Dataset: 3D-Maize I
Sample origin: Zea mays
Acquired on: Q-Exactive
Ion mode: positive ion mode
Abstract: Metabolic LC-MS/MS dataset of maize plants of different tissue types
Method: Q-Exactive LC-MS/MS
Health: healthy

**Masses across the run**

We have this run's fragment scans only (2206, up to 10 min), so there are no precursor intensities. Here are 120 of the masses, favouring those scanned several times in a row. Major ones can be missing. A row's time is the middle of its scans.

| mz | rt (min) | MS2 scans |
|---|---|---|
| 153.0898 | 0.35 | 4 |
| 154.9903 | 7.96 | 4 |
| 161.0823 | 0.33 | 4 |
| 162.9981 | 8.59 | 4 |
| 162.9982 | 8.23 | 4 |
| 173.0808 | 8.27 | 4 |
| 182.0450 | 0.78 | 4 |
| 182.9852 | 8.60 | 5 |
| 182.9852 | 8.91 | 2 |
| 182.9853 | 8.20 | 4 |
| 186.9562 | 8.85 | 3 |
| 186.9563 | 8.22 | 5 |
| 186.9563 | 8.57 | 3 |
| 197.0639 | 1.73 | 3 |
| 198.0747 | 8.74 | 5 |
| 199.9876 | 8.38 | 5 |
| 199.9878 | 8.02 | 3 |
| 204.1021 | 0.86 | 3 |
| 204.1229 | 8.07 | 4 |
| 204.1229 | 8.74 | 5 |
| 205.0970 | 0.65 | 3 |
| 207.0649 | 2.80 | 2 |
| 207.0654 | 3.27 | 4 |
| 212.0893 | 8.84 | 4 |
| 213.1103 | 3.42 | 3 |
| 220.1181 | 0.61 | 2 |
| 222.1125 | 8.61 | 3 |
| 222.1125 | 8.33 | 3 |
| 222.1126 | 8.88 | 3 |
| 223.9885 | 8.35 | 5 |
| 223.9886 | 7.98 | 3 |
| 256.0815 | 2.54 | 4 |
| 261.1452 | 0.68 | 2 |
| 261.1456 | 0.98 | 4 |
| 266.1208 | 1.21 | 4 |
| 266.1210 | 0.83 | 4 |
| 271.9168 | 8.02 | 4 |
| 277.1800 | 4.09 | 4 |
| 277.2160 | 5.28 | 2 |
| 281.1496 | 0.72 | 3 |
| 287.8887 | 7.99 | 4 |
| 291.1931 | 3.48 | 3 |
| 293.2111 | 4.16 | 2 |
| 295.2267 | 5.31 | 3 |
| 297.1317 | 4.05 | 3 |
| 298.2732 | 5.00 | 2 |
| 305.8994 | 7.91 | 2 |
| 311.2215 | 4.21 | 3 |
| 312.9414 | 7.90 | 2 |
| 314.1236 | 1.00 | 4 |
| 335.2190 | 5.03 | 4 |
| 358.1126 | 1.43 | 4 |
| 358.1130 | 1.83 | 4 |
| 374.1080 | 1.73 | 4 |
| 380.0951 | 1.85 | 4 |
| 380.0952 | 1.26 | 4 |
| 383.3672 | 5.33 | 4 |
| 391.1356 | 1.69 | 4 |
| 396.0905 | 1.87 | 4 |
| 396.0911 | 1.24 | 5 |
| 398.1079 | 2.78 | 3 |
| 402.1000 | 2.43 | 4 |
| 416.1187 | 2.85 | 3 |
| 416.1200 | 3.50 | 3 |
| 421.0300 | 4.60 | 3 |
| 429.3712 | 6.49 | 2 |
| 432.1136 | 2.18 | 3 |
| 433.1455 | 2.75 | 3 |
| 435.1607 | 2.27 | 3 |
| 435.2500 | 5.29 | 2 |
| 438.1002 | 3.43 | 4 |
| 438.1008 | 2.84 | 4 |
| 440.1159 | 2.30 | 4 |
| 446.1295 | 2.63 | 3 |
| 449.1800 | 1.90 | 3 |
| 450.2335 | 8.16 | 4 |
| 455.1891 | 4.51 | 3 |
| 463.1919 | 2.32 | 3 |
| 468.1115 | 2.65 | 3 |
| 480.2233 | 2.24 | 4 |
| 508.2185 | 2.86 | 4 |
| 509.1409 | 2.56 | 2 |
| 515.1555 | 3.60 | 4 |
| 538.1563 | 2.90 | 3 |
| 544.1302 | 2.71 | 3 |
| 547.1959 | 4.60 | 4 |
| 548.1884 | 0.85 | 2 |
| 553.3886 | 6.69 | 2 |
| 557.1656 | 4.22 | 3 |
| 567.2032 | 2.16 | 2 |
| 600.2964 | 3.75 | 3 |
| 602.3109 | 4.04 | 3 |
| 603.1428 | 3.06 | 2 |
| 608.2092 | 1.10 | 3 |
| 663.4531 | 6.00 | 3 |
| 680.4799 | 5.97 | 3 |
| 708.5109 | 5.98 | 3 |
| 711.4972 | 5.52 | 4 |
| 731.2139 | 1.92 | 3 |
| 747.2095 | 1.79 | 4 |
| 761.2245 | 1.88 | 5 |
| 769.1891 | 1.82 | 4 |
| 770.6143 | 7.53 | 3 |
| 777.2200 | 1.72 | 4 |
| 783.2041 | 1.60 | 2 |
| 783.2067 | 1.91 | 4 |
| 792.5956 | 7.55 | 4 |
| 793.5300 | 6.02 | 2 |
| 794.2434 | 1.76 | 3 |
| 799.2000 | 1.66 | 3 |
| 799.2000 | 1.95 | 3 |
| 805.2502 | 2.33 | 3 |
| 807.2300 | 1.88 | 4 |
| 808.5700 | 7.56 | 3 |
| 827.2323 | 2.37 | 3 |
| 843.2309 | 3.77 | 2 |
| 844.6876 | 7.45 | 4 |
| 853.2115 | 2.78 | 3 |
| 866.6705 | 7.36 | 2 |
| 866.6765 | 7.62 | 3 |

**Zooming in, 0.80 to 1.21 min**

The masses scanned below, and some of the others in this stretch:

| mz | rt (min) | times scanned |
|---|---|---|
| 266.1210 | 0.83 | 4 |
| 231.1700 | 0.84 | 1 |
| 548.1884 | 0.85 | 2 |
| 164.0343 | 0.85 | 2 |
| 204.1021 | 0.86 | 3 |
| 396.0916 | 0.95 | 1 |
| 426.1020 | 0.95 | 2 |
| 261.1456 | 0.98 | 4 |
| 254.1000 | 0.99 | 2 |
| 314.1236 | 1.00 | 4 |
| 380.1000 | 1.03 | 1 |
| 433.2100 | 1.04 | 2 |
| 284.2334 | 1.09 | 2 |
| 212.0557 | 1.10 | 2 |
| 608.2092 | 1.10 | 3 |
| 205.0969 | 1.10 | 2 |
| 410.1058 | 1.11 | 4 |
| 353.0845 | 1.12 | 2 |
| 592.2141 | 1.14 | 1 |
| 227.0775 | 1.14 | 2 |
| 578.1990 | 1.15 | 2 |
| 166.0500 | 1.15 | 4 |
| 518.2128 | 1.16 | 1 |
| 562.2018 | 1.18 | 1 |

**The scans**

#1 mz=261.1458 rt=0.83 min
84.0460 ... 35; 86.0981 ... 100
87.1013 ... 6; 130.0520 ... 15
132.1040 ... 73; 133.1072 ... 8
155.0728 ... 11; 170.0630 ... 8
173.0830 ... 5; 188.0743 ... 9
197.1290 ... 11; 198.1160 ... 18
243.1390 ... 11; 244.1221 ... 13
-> Tentative composition C11H21N2O5+. This scan alone may not settle the call. Much of the strong signal is not assigned to this ion.

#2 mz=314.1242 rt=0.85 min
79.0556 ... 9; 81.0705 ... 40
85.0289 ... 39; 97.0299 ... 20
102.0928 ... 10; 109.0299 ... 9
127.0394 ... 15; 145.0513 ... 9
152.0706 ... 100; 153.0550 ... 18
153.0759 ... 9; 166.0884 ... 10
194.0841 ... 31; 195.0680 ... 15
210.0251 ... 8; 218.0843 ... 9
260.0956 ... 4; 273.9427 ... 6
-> Tentative composition C14H20NO7+. This ion alone may not settle the call. Estimated probability 0.77.
Fragment ions: 81.0705 = C6H9+; 85.0289 = C4H5O2+; 127.0394 = C6H7O3+; 152.0706 = C8H10NO2+; 153.0550 = C8H9O3+; 195.0680 = C13H9NO+•

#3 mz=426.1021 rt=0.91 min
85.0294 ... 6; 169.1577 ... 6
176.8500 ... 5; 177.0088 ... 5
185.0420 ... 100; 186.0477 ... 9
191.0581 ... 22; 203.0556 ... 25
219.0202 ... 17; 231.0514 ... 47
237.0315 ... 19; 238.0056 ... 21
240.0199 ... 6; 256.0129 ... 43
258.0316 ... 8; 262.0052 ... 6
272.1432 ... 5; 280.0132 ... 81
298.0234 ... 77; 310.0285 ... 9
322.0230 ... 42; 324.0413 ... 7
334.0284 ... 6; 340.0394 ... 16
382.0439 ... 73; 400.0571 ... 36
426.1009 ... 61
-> Tentative composition C16H21NNaO11+. This scan alone may not settle the call. Much of the strong signal is not assigned to this ion.

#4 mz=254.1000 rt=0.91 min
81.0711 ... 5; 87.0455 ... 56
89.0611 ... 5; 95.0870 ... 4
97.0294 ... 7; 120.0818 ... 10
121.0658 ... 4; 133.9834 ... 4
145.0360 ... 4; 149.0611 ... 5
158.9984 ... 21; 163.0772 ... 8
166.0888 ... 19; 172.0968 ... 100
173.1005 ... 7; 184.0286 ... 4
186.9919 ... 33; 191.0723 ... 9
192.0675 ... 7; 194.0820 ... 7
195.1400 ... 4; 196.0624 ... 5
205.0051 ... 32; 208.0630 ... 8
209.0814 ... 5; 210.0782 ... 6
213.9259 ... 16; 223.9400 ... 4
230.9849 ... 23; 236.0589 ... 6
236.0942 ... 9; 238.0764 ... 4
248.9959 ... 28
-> C10H17NNaO5+; most likely C10H17NO5 as [M+Na]+. No structure assigned.

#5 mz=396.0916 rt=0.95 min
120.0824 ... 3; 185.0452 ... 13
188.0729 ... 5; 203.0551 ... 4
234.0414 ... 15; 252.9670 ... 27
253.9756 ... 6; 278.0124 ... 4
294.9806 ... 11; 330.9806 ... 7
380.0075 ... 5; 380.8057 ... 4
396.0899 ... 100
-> Tentative composition C15H19NNaO10+. This scan alone may not settle the call.

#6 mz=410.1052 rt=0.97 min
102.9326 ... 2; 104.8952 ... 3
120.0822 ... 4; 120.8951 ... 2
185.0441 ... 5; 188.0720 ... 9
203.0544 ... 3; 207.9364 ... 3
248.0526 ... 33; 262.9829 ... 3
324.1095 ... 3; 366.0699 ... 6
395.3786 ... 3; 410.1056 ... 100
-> C16H21NNaO10+; most likely C16H21NO10 as [M+Na]+. No structure assigned. This scan alone may not settle the call. Estimated probability 0.89.
Structure candidates for C16H21NO10 [M+Na]+, most likely first: 0.38 COc1ccc2c(c1OC)OC(OC1OC(CO)C(O)C(O)C1O)C(=O)N2; 0.03 CON1C(=O)C(OC2OC(CO)C(O)C(O)C2O)Oc2cc(CO)ccc21; 0.59 none of these
Fragment ions: 120.0822 = C8H10N+; 188.0720 = C11H10NO2+; 203.0544 = C6H12NaO6+; 248.0526 = C10H11NNaO5+; 324.1095 = C15H18NO7+; 410.1056 = precursor

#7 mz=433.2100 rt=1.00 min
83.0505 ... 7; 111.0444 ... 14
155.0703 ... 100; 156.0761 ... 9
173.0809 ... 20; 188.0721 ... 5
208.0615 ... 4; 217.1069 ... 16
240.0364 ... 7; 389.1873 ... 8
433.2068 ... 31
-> [M+H]+ of C20H32O10; best candidate, uncertain: 1,4,7,14,17,20-hexaoxacyclohexacosane-8,13,21,26-tetrone, O=C1CCCCC(=O)OCCOCCOC(=O)CCCCC(=O)OCCOCCO1. Estimated probability 0.65. Class: Carboxylic acids and derivatives.
Structure candidates for C20H32O10 [M+H]+, most likely first: 0.65 1,4,7,14,17,20-hexaoxacyclohexacosane-8,13,21,26-tetrone, O=C1CCCCC(=O)OCCOCCOC(=O)CCCCC(=O)OCCOCCO1; 0.35 none of these
Fragment ions: 83.0505 = C5H7O+; 111.0444 = C6H7O2+; 155.0703 = C8H11O3+; 173.0809 = C8H13O4+; 217.1069 = C10H17O5+; 433.2068 = precursor

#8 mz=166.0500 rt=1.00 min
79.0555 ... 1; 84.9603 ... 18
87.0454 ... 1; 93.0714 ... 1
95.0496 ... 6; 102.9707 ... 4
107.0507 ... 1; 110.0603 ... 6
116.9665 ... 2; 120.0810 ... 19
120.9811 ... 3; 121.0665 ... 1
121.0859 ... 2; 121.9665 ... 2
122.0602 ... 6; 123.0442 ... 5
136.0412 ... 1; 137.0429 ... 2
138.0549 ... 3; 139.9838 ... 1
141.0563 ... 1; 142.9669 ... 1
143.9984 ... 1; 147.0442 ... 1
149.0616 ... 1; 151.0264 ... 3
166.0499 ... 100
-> The ion is C8H8NO3+. This scan alone may not settle the call.

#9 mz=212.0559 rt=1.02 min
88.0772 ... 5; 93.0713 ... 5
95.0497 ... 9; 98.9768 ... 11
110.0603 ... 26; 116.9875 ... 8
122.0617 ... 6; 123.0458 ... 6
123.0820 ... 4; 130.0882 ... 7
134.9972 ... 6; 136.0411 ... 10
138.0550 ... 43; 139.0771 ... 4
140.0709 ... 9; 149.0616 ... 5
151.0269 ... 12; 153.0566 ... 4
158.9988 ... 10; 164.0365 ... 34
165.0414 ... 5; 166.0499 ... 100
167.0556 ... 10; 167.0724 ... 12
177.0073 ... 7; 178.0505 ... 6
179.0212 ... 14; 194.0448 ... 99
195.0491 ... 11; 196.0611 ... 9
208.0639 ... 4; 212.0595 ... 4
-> Likely DIMBOA, COc1ccc2c(c1)OC(O)C(=O)N2O (C9H9NO5, [M+H]+). Estimated probability 0.72.
Structure candidates for C9H9NO5 [M+H]+, most likely first: 0.72 DIMBOA, COc1ccc2c(c1)OC(O)C(=O)N2O; 0.28 none of these
Fragment ions: 95.0497 = C6H7O+; 110.0603 = C6H8NO+; 138.0550 = C7H8NO2+; 140.0709 = C7H10NO2+; 151.0269 = C7H5NO3+•; 166.0499 = C8H8NO3+; 179.0212 = C8H5NO4+•; 194.0448 = C9H8NO4+

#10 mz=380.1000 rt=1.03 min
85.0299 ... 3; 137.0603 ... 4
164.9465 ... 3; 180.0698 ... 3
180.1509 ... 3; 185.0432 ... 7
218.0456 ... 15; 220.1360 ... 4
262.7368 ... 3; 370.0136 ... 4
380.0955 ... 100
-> Candidate ion formulas, none certain: C12H25NNaO7P2+ 0.11. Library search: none.

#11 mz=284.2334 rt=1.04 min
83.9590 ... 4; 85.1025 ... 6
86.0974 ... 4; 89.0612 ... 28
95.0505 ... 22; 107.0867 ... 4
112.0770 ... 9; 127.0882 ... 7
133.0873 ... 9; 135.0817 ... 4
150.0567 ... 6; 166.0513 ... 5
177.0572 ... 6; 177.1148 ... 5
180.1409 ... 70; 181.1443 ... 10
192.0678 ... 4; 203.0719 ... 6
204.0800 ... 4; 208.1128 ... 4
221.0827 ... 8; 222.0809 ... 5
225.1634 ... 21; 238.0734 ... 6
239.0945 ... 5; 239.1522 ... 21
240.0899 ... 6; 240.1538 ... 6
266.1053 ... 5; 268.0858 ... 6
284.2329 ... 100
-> Small ions: 112.0770 C6H10NO+, 107.0867 C8H11+, 86.0974 C5H12N+. No formula scored well. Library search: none.

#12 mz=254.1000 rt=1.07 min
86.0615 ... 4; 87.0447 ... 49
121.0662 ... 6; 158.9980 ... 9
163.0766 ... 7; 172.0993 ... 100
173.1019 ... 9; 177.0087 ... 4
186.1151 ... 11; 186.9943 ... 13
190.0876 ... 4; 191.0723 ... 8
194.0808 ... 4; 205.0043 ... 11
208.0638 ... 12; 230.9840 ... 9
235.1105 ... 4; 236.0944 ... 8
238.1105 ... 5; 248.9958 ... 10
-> C10H17NNaO5+; most likely C10H17NO5 as [M+Na]+. No structure assigned. Much of the strong signal is not assigned to this ion.

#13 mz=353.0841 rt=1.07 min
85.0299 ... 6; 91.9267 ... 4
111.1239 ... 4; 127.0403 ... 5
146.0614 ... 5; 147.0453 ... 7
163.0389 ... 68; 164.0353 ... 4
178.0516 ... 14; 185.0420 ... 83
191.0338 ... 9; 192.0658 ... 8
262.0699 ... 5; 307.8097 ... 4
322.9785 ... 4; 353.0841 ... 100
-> [M+Na]+ of C14H18O9; a weak lead is Vanillic acid 4-beta-d-glucoside, COc1cc(C(=O)O)ccc1OC1OC(CO)C(O)C(O)C1O or something close to it. Estimated probability 0.58.
Fragment ions: 127.0403 = C6H7O3+; 147.0453 = C9H7O2+; 163.0389 = C9H7O3+; 185.0420 = C6H10NaO5+; 191.0338 = C10H7O4+; 353.0841 = precursor

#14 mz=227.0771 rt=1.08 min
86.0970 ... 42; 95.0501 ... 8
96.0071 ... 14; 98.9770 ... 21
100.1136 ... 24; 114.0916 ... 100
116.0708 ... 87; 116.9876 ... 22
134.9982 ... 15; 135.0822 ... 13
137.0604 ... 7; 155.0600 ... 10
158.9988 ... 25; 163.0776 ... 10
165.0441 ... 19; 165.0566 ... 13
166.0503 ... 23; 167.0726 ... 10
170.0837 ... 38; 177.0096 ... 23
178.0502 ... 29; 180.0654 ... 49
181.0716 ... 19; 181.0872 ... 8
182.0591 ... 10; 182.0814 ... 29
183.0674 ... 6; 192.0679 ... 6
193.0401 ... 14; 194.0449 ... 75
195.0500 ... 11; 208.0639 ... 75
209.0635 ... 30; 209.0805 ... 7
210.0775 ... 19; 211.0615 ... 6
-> Small ions: 116.0708 C5H10NO2+. No formula scored well. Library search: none.

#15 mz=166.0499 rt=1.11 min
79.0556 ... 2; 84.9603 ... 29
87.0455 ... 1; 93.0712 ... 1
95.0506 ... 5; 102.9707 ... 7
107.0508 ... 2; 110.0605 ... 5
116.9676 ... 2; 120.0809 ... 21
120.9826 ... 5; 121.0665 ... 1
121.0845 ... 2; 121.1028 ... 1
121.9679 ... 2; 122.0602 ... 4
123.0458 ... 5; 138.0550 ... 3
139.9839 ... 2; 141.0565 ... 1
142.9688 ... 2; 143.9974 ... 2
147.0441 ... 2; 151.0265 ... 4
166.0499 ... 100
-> The ion is C8H8NO3+. This scan alone may not settle the call.

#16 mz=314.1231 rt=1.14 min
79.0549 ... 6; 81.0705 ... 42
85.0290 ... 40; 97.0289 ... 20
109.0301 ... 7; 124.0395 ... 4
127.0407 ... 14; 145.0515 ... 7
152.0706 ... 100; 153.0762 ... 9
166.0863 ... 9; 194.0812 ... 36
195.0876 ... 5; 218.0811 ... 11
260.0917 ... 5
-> C14H20NO7+; most likely C14H19NO7 as [M+H]+. No structure assigned. Estimated probability 0.91.
Structure candidates for C14H19NO7 [M+H]+, most likely first: 0.20 O=C1C2CC=CCC2C(=O)N1C1OC(CO)C(O)C(O)C1O (in silico); 0.80 none of these
Fragment ions: 79.0549 = C6H7+; 81.0705 = C6H9+; 85.0290 = C4H5O2+; 97.0289 = C5H5O2+; 124.0395 = C6H6NO2+; 152.0706 = C8H10NO2+; 166.0863 = C9H12NO2+; 194.0812 = C10H12NO3+; 195.0876 = C7H15O6+; 218.0811 = C12H12NO3+; 260.0917 = C14H14NO4+

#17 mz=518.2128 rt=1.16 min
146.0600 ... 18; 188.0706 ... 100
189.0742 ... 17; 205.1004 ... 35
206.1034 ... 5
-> Candidate ion formulas, none certain: C21H38NNaO10P+ 0.13. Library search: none.

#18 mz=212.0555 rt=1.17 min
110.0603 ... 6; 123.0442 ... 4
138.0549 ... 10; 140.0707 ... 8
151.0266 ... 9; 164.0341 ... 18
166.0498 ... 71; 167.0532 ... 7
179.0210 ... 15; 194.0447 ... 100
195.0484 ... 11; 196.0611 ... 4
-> Likely DIMBOA, COc1ccc2c(c1)OC(O)C(=O)N2O (C9H9NO5, [M+H]+). Estimated probability 0.78. Class: Benzoxazines.
Structure candidates for C9H9NO5 [M+H]+, most likely first: 0.78 DIMBOA, COc1ccc2c(c1)OC(O)C(=O)N2O; 0.22 none of these
Fragment ions: 110.0603 = C6H8NO+; 123.0442 = C7H7O2+; 138.0549 = C7H8NO2+; 140.0707 = C7H10NO2+; 164.0341 = C8H6NO3+; 166.0498 = C8H8NO3+; 179.0210 = C8H5NO4+•; 194.0447 = C9H8NO4+

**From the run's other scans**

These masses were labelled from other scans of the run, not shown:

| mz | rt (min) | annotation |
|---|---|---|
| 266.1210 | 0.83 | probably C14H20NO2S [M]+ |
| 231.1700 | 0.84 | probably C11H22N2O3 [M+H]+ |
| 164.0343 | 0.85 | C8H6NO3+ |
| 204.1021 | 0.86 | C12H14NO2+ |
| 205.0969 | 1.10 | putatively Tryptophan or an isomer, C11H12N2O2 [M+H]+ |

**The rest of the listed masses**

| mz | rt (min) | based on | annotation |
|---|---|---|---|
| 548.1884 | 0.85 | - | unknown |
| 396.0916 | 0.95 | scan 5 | tentatively C15H19NNaO10+ |
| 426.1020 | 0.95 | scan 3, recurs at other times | tentatively C16H21NNaO11+ (the spectrum may be mixed) (perhaps background, or a peak's tail) |
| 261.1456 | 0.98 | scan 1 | tentatively C11H21N2O5+ (the spectrum may be mixed) |
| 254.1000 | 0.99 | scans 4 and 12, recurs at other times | probably C10H17NO5 [M+Na]+ (perhaps background, or a peak's tail) |
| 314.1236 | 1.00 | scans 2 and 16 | probably C14H19NO7 [M+H]+ |
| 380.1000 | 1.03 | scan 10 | unknown |
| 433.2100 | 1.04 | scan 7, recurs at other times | tentatively 1,4,7,14,17,20-hexaoxacyclohexacosane-8,13,21,26-tetrone, C20H32O10 [M+H]+, usually a lab contaminant (perhaps background, or a peak's tail) |
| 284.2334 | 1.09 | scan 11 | unknown |
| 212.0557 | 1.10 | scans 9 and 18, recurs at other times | likely DIMBOA, C9H9NO5 [M+H]+ (perhaps background, or a peak's tail) |
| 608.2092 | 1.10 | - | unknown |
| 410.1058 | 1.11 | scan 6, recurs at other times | probably C16H21NO10 [M+Na]+ (perhaps background, or a peak's tail) |
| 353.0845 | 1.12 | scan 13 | tentatively Vanillic acid 4-beta-d-glucoside or an isomer, C14H18O9 [M+Na]+ |
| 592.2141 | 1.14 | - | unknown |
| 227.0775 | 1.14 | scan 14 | unknown |
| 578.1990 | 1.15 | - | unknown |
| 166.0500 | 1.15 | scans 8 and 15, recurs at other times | probably C8H8NO3+ (perhaps background, or a peak's tail) |
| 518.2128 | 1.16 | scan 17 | unknown |
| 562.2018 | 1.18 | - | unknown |